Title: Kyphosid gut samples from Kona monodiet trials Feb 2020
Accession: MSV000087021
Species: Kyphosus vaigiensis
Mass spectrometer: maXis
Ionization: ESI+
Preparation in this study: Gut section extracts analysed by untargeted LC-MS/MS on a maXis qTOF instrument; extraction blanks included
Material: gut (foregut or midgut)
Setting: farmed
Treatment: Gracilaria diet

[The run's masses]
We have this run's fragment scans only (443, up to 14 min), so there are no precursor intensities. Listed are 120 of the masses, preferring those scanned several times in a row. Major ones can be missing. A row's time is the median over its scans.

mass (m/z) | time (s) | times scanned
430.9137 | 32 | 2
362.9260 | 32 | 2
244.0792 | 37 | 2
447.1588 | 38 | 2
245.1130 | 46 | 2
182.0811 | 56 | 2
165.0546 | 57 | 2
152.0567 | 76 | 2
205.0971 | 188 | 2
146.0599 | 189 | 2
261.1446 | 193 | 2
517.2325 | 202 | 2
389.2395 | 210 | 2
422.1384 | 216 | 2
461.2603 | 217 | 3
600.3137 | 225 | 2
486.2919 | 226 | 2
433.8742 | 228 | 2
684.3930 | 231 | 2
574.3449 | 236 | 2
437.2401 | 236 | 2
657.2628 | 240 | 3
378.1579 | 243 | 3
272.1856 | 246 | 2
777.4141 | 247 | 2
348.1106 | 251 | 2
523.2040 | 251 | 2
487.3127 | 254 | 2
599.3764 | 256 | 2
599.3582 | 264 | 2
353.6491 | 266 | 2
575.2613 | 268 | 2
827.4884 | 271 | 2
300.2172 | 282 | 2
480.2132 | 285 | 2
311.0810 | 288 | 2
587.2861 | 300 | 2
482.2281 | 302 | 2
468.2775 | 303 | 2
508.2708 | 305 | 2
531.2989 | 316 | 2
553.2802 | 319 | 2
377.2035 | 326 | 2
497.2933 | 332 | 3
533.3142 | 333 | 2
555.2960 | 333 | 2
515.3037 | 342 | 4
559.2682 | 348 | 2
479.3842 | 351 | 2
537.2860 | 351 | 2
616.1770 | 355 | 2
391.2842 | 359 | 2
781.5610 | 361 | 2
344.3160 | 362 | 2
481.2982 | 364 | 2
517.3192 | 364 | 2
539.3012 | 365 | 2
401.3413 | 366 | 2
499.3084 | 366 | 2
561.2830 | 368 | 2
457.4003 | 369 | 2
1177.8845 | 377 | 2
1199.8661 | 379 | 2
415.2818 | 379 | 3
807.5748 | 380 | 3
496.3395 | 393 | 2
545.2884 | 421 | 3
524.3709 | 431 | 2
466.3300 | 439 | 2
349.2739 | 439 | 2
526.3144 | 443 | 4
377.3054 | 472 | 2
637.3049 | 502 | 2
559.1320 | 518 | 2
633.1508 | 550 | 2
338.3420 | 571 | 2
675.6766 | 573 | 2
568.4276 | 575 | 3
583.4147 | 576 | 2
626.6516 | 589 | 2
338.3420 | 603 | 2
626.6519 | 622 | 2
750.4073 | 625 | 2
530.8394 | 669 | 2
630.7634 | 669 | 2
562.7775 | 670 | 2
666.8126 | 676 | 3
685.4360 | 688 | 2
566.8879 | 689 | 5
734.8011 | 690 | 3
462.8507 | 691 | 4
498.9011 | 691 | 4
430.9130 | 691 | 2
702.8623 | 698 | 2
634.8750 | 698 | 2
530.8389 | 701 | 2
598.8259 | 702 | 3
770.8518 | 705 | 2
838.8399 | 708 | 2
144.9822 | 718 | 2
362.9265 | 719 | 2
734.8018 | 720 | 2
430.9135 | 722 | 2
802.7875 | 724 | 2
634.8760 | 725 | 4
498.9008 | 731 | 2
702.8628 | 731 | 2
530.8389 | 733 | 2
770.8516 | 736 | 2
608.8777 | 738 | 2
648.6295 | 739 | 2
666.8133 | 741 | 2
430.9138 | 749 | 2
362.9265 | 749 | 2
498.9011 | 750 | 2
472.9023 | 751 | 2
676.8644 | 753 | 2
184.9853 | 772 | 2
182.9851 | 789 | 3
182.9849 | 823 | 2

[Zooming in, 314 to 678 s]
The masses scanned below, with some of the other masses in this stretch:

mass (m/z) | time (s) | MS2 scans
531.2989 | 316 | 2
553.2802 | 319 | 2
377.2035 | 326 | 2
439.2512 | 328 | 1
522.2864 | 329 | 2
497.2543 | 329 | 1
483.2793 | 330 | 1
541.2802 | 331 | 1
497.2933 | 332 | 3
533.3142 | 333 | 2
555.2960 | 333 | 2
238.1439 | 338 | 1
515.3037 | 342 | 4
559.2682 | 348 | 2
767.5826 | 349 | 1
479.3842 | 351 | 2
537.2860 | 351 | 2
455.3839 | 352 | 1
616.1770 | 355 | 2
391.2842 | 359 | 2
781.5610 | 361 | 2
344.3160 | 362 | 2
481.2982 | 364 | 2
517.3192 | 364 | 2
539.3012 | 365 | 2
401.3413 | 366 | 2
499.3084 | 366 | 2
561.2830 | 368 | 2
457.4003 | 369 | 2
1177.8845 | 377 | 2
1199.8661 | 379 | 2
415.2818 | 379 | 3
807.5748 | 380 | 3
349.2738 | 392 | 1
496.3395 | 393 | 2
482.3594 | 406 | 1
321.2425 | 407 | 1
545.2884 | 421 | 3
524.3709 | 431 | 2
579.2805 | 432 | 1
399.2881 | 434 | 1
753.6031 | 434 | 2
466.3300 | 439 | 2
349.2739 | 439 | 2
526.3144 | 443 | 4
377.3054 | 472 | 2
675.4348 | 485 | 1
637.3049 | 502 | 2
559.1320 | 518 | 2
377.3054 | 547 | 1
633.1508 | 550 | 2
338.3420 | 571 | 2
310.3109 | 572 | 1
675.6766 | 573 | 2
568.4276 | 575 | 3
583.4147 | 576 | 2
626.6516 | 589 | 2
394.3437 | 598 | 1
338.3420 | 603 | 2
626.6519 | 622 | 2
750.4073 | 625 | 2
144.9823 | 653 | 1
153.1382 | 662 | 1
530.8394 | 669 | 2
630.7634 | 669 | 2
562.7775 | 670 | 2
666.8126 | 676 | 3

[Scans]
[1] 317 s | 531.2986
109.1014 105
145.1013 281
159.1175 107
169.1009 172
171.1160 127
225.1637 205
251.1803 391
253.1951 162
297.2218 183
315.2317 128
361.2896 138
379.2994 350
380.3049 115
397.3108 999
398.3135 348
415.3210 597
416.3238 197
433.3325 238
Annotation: Composition C27H47O8S+; not identified further.

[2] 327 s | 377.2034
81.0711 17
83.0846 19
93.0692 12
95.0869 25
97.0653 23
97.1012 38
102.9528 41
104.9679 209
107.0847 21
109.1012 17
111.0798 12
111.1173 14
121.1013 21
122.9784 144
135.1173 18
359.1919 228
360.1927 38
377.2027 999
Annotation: Neutral losses: H2O to 359.1919. By mass alone: 135.1173 C10H15+, 121.1013 C9H13+, 111.1173 C8H15+, 109.1012 C8H13+, 97.1012 C7H13+, 97.0653 C6H9O+.

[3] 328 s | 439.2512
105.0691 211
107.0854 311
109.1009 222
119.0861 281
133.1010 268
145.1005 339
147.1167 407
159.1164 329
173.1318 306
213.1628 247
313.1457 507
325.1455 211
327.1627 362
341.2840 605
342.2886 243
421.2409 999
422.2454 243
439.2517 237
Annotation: Likely formula C24H42O7S ([M+H-2H2O]+, ion C24H39O5S+). (p = 0.89).
Ranked candidates for C24H42O7S [M+H-2H2O]+: 47% Petromyzonol sulfate, CC(CCCOS(=O)(=O)O)C1CCC2C3C(O)CC4CC(O)CCC4(C)C3CC(O)C12C; 3% CC(CCCO)C1CCC2C3C(O)CC4CC(OS(=O)(=O)O)CCC4(C)C3CC(O)C12C (in silico); 50% other
Fragment ions: 105.0691: C8H9+; 107.0854: C8H11+; 109.1009: C8H13+; 119.0861: C9H11+; 133.1010: C10H13+; 145.1005: C11H13+; 147.1167: C11H15+; 159.1164: C12H15+; 173.1318: C13H17+; 327.1627: C17H27O4S+; 341.2840: C24H37O+ (H2O4S lost); 421.2409: C24H37O4S+ (H2O lost); 439.2517: precursor

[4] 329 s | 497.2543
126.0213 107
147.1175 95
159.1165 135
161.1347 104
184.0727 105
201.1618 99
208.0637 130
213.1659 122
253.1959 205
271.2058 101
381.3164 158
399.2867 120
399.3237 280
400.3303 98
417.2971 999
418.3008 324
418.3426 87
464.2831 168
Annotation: [M+Na]+ of C24H42O7S; a weak lead is Petromyzonol sulfate, CC(CCCOS(=O)(=O)O)C1CCC2C3C(O)CC4CC(O)CCC4(C)C3CC(O)C12C or something close to it. (p = 0.50).
Ranked candidates for C24H42O7S [M+Na]+: 40% Petromyzonol sulfate, CC(CCCOS(=O)(=O)O)C1CCC2C3C(O)CC4CC(O)CCC4(C)C3CC(O)C12C; 3% CC(CCC(O)OS(=O)(=O)O)C1CCC2C3C(O)CC4CCCCC4(C)C3CC(O)C12C; 57% other
Fragment ions: 147.1175: C11H15+; 159.1165: C12H15+; 271.2058: C19H27O+; 399.2867: C24H40NaO3+ (H2O4S lost); 417.2971: C24H42NaO4+ (SO3 lost)

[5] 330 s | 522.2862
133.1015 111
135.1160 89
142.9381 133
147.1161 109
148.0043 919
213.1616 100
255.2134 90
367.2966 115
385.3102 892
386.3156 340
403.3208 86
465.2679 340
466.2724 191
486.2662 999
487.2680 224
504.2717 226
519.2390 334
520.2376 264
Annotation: Tentatively Taurodeoxycholic acid, CC(CCC(=O)NCCS(=O)(=O)O)C1CCC2C3CCC4CC(O)CCC4(C)C3CC(O)C12C (C26H45NO6S, [M+Na]+). (p = 0.58).
Ranked candidates for C26H45NO6S [M+Na]+: 58% Taurodeoxycholic acid, CC(CCC(=O)NCCS(=O)(=O)O)C1CCC2C3CCC4CC(O)CCC4(C)C3CC(O)C12C; 4% Taurochenodeoxycholic acid, CC(CCC(=O)NCCS(=O)(=O)O)C1CCC2C3C(O)CC4CC(O)CCC4(C)C3CCC12C; 38% other
Fragment ions: 133.1015: C10H13+; 135.1160: C10H15+; 147.1161: C11H15+; 148.0043: C2H7NNaO3S+; 255.2134: C16H31S+; 367.2966: C24H40NaO+; 465.2679: C26H41O5S+

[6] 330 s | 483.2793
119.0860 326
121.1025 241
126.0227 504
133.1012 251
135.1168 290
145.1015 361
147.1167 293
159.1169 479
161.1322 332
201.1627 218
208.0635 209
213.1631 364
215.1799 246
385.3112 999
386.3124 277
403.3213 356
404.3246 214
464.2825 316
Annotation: By mass alone: 161.1322 C12H17+, 159.1169 C12H15+, 147.1167 C11H15+, 145.1015 C11H13+, 135.1168 C10H15+, 133.1012 C10H13+, 119.0860 C9H11+.

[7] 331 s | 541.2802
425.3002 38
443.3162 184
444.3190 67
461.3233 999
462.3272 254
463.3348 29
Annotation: Likely CC(CCC(CCO)OS(=O)(=O)O)C1CCC2C3C(O)CC4CC(O)CCC4(C)C3CC(O)C12C or a close isomer (C26H46O8S, [M+Na]+). (p = 0.77).
Fragment ions: 461.3233: C26H46NaO5+ (SO3 lost)

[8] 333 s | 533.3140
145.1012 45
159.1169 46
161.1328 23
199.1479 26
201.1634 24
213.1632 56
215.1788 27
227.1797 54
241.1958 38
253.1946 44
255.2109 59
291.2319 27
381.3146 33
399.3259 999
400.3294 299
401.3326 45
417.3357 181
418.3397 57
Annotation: Composition C27H49O8S+; not identified further.

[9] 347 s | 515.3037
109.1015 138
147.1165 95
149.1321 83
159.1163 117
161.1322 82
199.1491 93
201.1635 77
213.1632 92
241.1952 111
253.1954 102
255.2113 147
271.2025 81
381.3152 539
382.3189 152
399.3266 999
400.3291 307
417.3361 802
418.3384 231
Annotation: Likely formula C27H46O7S ([M+H]+, ion C27H47O7S+).

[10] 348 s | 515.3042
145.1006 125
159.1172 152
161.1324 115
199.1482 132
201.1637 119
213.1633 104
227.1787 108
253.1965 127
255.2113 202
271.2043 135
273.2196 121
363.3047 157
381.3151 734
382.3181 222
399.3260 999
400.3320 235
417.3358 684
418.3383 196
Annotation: Likely formula C27H46O7S ([M+H]+, ion C27H47O7S+).

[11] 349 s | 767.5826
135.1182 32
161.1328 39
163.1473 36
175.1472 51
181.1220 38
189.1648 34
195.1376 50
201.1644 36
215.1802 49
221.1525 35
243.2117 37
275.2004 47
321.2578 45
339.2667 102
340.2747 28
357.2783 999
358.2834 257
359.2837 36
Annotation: Likely formula C48H78O7 ([M+H]+, ion C48H79O7+). (p = 0.90). Class: Steroids and steroid derivatives.
Ranked candidates for C48H78O7 [M+H]+: 12% CC(CCC(=O)OC1CCC2(C)C(C1)CC(O)C1C2CCC2(C)C(C(C)CCC(=O)O)CCC12)C1CCC2C3C(O)CC4CC(O)CCC4(C)C3CCC12C; 8% CC(CCC(=O)OC1CCC2(C)C(CCC3C2CC(O)C2(C)C(C(C)CCC(=O)O)CCC32)C1)C1CCC2C3CCC4CC(O)CCC4(C)C3CC(O)C12C; 3% CC(CCC(=O)O)C1CCC2C3C(O)CC4CC(OC(=O)CCC(C)C5CCC6C7CCC8CC(O)CCC8(C)C7CC(O)C56C)CCC4(C)C3CCC12C; 3% CC(CCC(=O)OC1CCC2(C)C(C1)CC(O)C1C2CCC2(C)C(C(C)CCC(=O)O)CCC12)C1CCC2C3CC(O)C4CC(O)CCC4(C)C3CCC12C; 3% CC(CCC(=O)OC1CC2CC(O)CCC2(C)C2CCC3(C)C(C(C)CCC(=O)O)CCC3C12)C1CCC2C3C(O)CC4CC(O)CCC4(C)C3CCC12C; 71% other
Fragment ions: 175.1472: C13H19+; 195.1376: C12H19O2+; 215.1802: C16H23+; 275.2004: C18H27O2+; 321.2578: C24H33+; 357.2783: C24H37O2+

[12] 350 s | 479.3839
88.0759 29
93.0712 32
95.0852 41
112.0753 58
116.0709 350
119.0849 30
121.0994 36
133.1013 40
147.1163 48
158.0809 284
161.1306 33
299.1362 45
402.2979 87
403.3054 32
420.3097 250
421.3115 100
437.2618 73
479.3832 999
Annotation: Tentative composition C28H51N2O4+. (p = 0.88).
Fragment ions: 88.0759: C4H10NO+; 95.0852: C7H11+; 112.0753: C6H10NO+; 116.0709: C5H10NO2+; 119.0849: C9H11+; 133.1013: C10H13+; 147.1163: C11H15+; 158.0809: C7H12NO3+; 420.3097: C25H42NO4+ (C3H9N lost); 479.3832: precursor

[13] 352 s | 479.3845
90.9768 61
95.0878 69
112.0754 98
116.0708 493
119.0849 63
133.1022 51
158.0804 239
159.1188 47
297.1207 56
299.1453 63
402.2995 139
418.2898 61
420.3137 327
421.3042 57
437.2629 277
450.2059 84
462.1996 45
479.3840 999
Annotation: By mass alone: 116.0708 C5H10NO2+, 112.0754 C6H10NO+.

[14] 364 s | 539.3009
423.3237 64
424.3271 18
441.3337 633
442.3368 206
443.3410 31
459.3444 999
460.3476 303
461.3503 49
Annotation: Likely formula C27H48O7S ([M+Na]+, ion C27H48NaO7S+). (p = 0.87). Class: Steroids and steroid derivatives.
Fragment ions: 441.3337: C27H46NaO3+ (H2O4S lost); 459.3444: C27H48NaO4+ (SO3 lost)

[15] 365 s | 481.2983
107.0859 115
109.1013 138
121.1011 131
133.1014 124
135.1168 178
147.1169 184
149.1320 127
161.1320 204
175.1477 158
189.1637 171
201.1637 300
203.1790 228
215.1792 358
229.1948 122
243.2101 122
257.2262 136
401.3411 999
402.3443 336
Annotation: Likely formula C27H48O7S ([M+H-2H2O]+, ion C27H45O5S+). (p = 0.82).
Fragment ions: 107.0859: C8H11+; 109.1013: C8H13+; 121.1011: C9H13+; 133.1014: C10H13+; 135.1168: C10H15+; 147.1169: C11H15+; 149.1320: C11H17+; 161.1320: C12H17+; 175.1477: C13H19+; 189.1637: C14H21+; 201.1637: C15H21+; 203.1790: C15H23+; 215.1792: C16H23+; 229.1948: C17H25+; 243.2101: C18H27+; 257.2262: C19H29+; 401.3411: C27H45O2+ (SO3 lost)

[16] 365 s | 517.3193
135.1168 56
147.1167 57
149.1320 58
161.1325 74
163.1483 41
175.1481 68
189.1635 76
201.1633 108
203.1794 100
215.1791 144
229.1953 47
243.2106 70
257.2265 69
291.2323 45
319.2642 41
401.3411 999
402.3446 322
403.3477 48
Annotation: Appears at about the same time as scan 14, and together they fit one molecule, C27H48O7S, as [M+Na]+ there and [M+H]+ here. So this ion is probably C27H49O7S+.

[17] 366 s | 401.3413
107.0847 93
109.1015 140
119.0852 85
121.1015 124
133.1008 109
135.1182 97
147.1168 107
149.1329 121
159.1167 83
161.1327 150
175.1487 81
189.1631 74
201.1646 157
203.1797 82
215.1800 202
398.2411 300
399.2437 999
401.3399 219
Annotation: Composition C27H45O2+; not identified further.

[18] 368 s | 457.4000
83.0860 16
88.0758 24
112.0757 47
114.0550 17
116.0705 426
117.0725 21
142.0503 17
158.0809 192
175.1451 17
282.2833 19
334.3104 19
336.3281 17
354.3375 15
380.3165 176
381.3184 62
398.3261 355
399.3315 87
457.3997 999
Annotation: Neutral losses: C3H9N to 398.3261. Formula candidates: C26H53N2O4+ 0.82. If right, neutral C26H52N2O4, [M+H]+. If C26H53N2O4+: peaks explained: 398.3261 C23H44NO4+, 380.3165 C23H42NO3+, 158.0809 C7H12NO3+, 142.0503 C6H8NO3+, 116.0705 C5H10NO2+, 114.0550 C5H8NO2+, 112.0757 C6H10NO+, 88.0758 C4H10NO+.

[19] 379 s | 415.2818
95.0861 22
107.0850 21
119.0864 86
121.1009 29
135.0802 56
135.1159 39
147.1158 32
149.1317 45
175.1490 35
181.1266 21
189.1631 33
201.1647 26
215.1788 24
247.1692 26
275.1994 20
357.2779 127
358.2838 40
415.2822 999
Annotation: Tentative composition C24H40NaO4+. Possibly formed in the source. (p = 0.72).
Fragment ions: 95.0861: C7H11+; 107.0850: C8H11+; 119.0864: C9H11+; 121.1009: C9H13+; 135.0802: C9H11O+; 135.1159: C10H15+; 149.1317: C11H17+; 175.1490: C13H19+; 189.1631: C14H21+; 201.1647: C15H21+; 215.1788: C16H23+; 247.1692: C16H23O2+; 357.2779: C24H37O2+; 415.2822: precursor

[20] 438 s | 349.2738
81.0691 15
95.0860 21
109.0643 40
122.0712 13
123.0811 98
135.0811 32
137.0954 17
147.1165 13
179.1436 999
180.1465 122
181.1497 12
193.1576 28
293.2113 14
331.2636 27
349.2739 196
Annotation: [M+H]+ of C22H36O3; a weak lead is 12,15-Epoxy-13,14-dimethyleicosa-10,12,14-trienoic acid, CCCCCc1oc(C=CCCCCCCCCC(=O)O)c(C)c1C or something close to it. (p = 0.50).
Fragment ions: 109.0643: C7H9O+; 123.0811: C8H11O+; 179.1436: C12H19O+; 349.2739: precursor

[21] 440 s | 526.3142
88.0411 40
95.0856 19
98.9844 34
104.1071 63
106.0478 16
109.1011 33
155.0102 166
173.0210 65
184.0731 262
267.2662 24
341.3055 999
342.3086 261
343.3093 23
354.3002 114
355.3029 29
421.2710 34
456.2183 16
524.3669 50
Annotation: Tentatively the lipid LPS 18:0 (C24H48NO9P, [M+H]+). (p = 0.57).
Fragment ions: 104.1071: C5H14NO+; 155.0102: C3H8O5P+; 173.0210: C3H10O6P+; 184.0731: C5H15NO4P+; 341.3055: C21H41O3+; 354.3002: C21H40NO3+

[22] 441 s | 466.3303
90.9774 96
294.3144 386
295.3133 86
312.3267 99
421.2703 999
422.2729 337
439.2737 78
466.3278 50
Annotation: Tentative composition C23H49NO6P+. This scan alone may not settle the call. (p = 0.79).
Fragment ions: 312.3267: C20H42NO+; 421.2703: C21H42O6P+ (C2H7N lost); 466.3278: precursor

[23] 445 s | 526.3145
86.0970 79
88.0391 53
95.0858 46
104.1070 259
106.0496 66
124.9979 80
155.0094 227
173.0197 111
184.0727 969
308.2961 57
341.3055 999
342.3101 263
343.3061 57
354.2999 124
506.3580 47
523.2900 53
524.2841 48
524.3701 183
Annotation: Tentatively the lipid LPS 18:0 (C24H48NO9P, [M+H]+). (p = 0.57).
Fragment ions: 86.0970: C5H12N+; 88.0391: C3H6NO2+; 95.0858: C7H11+; 104.1070: C5H14NO+; 106.0496: C3H8NO3+; 184.0727: C5H15NO4P+; 341.3055: C21H41O3+; 354.2999: C21H40NO3+

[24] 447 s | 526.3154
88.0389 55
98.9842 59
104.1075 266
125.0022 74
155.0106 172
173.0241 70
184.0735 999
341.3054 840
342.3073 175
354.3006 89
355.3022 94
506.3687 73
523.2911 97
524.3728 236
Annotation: Tentatively the lipid LPS 18:0 (C24H48NO9P, [M+H]+). (p = 0.57).
Fragment ions: 88.0389: C3H6NO2+; 98.9842: H4O4P+; 104.1075: C5H14NO+; 155.0106: C3H8O5P+; 184.0735: C5H15NO4P+; 341.3054: C21H41O3+; 354.3006: C21H40NO3+

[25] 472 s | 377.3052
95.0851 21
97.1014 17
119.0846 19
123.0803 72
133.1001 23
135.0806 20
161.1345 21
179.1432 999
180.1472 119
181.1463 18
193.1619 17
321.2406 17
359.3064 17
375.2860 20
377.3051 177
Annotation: Likely formula C24H40O3 ([M+H]+, ion C24H41O3+). (p = 0.82).
Ranked candidates for C24H40O3 [M+H]+: 14% CCCCCc1oc(C=CCCCCCCCCCCC(=O)O)c(C)c1C (in silico); 86% other
Fragment ions: 123.0803: C8H11O+; 179.1432: C12H19O+; 377.3051: precursor

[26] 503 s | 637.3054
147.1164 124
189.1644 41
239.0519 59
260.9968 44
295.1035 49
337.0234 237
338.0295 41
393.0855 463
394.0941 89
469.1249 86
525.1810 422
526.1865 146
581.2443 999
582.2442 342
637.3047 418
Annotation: Tentative composition C33H51O8P2+. (p = 0.58).
Ranked candidates for C33H50O8P2 [M+H]+: 47% CC(C)(C)c1ccc(OP2(=O)OCC3(CO2)COP(=O)(Oc2ccc(C(C)(C)C)cc2C(C)(C)C)OC3)c(C(C)(C)C)c1; 53% other
Fragment ions: 147.1164: C11H15+; 189.1644: C14H21+; 337.0234: C11H15O8P2+; 393.0855: C15H23O8P2+; 525.1810: C25H35O8P2+; 581.2443: C29H43O8P2+ (C4H8 lost); 637.3047: precursor

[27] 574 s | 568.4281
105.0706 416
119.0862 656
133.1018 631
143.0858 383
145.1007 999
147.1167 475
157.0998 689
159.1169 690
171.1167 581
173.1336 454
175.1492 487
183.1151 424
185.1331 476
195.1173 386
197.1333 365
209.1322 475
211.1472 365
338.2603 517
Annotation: By mass alone: 171.1167 C13H15+, 159.1169 C12H15+, 147.1167 C11H15+, 143.0858 C11H11+.

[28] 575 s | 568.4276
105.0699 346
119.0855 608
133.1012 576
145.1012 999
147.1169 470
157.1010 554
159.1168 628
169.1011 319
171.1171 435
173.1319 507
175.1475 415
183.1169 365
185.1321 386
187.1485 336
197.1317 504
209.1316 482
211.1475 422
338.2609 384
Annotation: By mass alone: 171.1171 C13H15+, 169.1011 C13H13+, 159.1168 C12H15+, 157.1010 C12H13+, 147.1169 C11H15+, 145.1012 C11H13+, 133.1012 C10H13+, 119.0855 C9H11+, 105.0699 C8H9+.

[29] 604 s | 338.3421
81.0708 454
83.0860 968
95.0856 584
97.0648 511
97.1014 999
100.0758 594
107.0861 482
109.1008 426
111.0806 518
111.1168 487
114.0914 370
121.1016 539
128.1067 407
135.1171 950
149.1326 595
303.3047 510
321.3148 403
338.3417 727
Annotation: Likely formula C22H43NO ([M+H]+, ion C22H44NO+). (p = 0.97).
Fragment ions: 81.0708: C6H9+; 83.0860: C6H11+; 95.0856: C7H11+; 97.0648: C6H9O+; 97.1014: C7H13+; 100.0758: C5H10NO+; 107.0861: C8H11+; 109.1008: C8H13+; 111.0806: C7H11O+; 111.1168: C8H15+; 114.0914: C6H12NO+; 121.1016: C9H13+; 128.1067: C7H14NO+; 135.1171: C10H15+; 149.1326: C11H17+; 303.3047: C22H39+ (H2O + NH3 lost); 321.3148: C22H41O+ (NH3 lost); 338.3417: precursor

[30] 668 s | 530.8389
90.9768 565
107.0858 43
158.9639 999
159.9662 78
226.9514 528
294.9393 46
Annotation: Probably not a sample metabolite as such: salt cluster ion, C5H9O12Cl2Na7K+. (p = 0.85)

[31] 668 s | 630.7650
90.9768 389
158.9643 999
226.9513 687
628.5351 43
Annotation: Likely inorganic or metal-containing ion. (p = 0.80)

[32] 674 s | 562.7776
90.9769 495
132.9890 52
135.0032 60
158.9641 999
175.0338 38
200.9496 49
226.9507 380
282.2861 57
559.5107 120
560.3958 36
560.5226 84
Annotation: Likely inorganic or metal-containing ion. (p = 0.80)

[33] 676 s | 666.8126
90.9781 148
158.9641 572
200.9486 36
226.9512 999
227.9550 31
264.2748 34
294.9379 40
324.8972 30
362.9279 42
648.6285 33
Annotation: Likely inorganic or metal-containing ion. (p = 0.80)

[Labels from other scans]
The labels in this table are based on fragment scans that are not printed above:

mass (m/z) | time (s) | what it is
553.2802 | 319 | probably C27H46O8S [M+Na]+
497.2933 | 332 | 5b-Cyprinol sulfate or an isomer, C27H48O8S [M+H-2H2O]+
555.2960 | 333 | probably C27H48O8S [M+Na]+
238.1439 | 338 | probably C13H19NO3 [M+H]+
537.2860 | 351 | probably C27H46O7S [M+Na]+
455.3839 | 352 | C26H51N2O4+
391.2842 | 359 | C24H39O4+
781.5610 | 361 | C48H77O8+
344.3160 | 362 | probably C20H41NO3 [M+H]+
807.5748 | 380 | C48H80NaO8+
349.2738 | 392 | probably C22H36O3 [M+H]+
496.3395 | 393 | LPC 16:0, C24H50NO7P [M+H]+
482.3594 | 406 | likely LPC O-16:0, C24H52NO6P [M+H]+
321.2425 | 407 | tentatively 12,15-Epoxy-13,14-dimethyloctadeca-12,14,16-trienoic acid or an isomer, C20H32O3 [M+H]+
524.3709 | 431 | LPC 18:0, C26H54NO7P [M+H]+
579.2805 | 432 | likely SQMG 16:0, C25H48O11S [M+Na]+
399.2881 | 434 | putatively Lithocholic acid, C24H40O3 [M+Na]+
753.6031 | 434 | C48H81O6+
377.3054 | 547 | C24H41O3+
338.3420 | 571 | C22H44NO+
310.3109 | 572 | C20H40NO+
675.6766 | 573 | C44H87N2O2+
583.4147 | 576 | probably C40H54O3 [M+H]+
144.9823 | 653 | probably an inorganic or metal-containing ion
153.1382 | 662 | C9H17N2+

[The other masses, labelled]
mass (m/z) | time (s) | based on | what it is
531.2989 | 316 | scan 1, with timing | probably [M+H]+ of the molecule that gives 553.2802 (C27H46O8S)
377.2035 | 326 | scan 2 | unassigned
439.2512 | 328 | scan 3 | probably C24H42O7S [M+H-2H2O]+
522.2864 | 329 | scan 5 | tentatively Taurodeoxycholic acid, C26H45NO6S [M+Na]+
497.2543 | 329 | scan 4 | tentatively Petromyzonol sulfate or an isomer, C24H42O7S [M+Na]+
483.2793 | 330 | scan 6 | unassigned
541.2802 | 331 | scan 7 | likely CC(CCC(CCO)OS(=O)(=O)O)C1CCC2C3C(O)CC4CC(O)CCC4(C)C3CC(O)C12C or an isomer, C26H46O8S [M+Na]+
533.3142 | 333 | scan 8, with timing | probably [M+H]+ of the molecule that gives 555.2960 (C27H48O8S)
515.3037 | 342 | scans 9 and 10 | probably C27H46O7S [M+H]+
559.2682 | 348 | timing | probably [M+2Na-H]+ of the molecule that gives 537.2860 (C27H46O7S)
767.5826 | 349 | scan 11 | probably C48H78O7 [M+H]+
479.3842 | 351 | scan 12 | tentatively C28H51N2O4+
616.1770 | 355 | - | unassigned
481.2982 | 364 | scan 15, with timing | probably [M+H-2H2O]+ of the molecule that gives 517.3192 (C27H48O7S)
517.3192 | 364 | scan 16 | probably C27H48O7S [M+H]+
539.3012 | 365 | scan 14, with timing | probably [M+Na]+ of the molecule that gives 517.3192 (C27H48O7S)
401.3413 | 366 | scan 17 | probably C27H45O2+
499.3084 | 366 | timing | probably [M+H-H2O]+ of the molecule that gives 517.3192 (C27H48O7S)
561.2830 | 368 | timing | probably [M+2Na-H]+ of the molecule that gives 517.3192 (C27H48O7S)
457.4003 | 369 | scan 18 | unassigned
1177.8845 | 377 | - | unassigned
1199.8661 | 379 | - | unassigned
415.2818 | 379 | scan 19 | tentatively C24H40NaO4+
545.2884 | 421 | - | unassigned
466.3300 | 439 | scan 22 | tentatively C23H49NO6P+
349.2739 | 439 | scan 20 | tentatively 12,15-Epoxy-13,14-dimethyleicosa-10,12,14-trienoic acid or an isomer, C22H36O3 [M+H]+
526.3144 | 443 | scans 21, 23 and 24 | tentatively LPS 18:0, C24H48NO9P [M+H]+
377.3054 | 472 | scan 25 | probably C24H40O3 [M+H]+
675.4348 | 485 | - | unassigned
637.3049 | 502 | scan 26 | tentatively C33H51O8P2+
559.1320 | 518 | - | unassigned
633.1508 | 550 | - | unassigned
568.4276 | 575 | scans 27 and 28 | unassigned
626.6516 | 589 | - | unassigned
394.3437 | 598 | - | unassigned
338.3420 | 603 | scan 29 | probably C22H43NO [M+H]+
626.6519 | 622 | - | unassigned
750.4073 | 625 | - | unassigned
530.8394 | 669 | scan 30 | probably a salt cluster ion
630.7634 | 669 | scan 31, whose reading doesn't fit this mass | unassigned
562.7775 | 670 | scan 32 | probably an inorganic or metal-containing ion
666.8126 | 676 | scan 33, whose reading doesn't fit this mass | unassigned

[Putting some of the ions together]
- At 319 s, 2 masses probably come from one molecule, C27H46O8S: 553.2802 [M+Na]+ and 531.2989 [M+H]+.
- At 333 s, 2 masses probably come from one molecule, C27H48O8S: 555.2960 [M+Na]+ and 533.3142 [M+H]+.
- At 351 s, 2 masses probably come from one molecule, C27H46O7S: 537.2860 [M+Na]+ and 559.2682 [M+2Na-H]+.
- At 364 s, 5 masses probably come from one molecule, C27H48O7S: 517.3192 [M+H]+, 539.3012 [M+Na]+, 499.3084 [M+H-H2O]+, 481.2982 [M+H-2H2O]+ and 561.2830 [M+2Na-H]+.